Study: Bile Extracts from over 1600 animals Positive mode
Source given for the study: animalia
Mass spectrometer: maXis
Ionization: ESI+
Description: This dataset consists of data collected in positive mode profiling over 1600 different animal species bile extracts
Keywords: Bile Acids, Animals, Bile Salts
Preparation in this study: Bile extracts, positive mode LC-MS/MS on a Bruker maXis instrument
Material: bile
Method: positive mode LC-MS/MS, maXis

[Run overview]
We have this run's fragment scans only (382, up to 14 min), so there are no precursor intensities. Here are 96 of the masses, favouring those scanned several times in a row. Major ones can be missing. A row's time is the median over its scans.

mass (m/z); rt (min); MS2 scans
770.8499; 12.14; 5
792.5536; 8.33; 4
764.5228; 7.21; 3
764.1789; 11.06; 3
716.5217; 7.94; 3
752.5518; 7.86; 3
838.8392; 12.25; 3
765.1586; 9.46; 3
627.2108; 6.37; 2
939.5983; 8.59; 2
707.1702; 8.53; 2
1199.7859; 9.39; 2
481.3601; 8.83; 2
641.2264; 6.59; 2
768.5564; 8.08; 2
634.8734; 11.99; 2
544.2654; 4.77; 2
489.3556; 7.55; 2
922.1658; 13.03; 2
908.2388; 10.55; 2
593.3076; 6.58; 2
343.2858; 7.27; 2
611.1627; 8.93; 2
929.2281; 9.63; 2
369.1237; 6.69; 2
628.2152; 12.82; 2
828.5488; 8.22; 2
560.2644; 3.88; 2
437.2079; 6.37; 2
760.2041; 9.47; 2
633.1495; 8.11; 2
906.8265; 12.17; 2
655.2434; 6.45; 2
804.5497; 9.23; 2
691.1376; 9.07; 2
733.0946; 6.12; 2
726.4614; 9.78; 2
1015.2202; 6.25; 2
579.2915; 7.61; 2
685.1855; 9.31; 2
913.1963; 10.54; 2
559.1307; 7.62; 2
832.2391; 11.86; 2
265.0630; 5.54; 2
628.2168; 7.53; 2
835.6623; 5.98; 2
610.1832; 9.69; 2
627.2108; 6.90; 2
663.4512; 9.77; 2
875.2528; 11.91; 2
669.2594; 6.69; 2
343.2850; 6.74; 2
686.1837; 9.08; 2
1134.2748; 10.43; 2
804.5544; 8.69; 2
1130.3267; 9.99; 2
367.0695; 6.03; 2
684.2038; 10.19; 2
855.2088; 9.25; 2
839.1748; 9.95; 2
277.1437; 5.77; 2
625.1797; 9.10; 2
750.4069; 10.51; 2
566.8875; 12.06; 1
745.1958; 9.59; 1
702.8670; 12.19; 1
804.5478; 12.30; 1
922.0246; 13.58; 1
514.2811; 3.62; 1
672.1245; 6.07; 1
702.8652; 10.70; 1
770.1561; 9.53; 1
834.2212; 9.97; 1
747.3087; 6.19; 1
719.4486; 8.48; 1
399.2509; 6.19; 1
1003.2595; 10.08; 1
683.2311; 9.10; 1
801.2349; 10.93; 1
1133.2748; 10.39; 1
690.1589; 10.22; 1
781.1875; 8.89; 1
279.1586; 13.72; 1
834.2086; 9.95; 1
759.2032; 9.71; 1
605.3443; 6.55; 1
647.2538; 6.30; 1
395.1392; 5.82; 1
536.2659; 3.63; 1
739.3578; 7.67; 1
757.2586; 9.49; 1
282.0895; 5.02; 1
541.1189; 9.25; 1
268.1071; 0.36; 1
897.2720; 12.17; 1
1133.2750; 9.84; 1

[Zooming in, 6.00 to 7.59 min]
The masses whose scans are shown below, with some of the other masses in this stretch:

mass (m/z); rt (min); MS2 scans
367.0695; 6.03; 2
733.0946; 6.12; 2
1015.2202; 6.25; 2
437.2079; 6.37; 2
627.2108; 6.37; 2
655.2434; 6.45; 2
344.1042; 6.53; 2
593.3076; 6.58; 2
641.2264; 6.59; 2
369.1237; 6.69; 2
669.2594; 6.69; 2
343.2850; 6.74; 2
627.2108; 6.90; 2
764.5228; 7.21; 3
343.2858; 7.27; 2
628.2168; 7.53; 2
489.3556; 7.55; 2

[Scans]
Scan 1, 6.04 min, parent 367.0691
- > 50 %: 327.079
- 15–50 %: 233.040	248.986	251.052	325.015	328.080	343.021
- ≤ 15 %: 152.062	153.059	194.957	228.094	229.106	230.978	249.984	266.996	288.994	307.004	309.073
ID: Reads as metal adduct ion. Confidence 0.56.

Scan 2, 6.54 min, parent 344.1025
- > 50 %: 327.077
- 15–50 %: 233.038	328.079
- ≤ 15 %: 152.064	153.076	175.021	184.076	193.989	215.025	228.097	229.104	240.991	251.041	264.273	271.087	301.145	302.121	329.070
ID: Reads as metal adduct ion. Confidence 0.58.

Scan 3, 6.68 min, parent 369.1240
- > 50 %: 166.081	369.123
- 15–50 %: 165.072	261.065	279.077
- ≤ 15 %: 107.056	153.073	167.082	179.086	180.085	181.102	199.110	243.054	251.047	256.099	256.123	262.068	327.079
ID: Ion formula C21H22O4P+; adduct and structure open. Confidence 1.00.
Peak formulas, by exact mass: 179.086 C14H11+; 181.102 C14H13+; 261.065 C14H14O3P+; 279.077 C14H16O4P+ (C7H6 lost); 327.079 C18H16O4P+ (C3H6 lost); 369.123 C21H22O4P+ precursor

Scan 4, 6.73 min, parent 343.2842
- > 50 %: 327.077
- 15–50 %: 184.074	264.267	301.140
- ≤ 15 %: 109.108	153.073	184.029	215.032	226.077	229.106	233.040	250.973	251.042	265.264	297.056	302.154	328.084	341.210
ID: Tentative composition C20H39O4+. A better scan would help confirm this. Much of the strong signal is not assigned to this ion.

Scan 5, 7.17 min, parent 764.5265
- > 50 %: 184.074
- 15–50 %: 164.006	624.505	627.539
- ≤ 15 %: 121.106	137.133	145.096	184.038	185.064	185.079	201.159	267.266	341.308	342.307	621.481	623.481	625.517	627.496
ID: Ion C43H75NO8P+, likely [M+H]+ of C43H74NO8P; structure open. A better scan would help confirm this. Confidence 0.74.
Peak formulas, by exact mass: 137.133 C10H17+; 267.266 C18H35O+; 623.481 C37H68O5P+; 624.505 C37H71NO4P+; 625.517 C41H69O4+; 627.539 C41H71O4+

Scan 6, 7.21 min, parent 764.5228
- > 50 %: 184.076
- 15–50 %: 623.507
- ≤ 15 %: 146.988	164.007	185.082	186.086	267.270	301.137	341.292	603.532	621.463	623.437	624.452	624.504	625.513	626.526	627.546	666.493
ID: Tentative composition C43H75NO8P+. Confidence 0.84. Likely class: Glycerophospholipids.
Peak formulas, by exact mass: 184.076 C12H10NO+; 267.270 C18H35O+; 603.532 C39H71O4+; 621.463 C37H66O5P+; 623.507 C41H67O4+

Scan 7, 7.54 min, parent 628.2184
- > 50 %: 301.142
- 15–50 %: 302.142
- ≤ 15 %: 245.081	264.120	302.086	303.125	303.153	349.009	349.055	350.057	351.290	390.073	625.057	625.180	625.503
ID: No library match. Tentative formulas, best first: C26H39NNaO15+ 0.27.

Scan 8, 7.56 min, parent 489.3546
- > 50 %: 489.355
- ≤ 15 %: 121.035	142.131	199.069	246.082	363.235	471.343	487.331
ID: Tentative composition C30H49O5+. Another ion of the same compound would help confirm this.

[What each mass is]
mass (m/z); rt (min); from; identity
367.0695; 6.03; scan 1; probably a metal adduct ion
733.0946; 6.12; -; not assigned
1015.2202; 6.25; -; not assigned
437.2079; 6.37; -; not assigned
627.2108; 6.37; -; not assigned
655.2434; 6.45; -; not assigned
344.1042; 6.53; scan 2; probably a metal adduct ion
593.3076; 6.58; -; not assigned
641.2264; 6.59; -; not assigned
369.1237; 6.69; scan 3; C21H22O4P+
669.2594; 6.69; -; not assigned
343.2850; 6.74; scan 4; tentatively C20H39O4+ (the spectrum may be mixed)
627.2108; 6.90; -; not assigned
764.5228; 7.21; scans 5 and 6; probably C43H74NO8P [M+H]+
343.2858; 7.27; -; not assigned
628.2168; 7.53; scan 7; not assigned
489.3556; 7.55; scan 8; tentatively C30H49O5+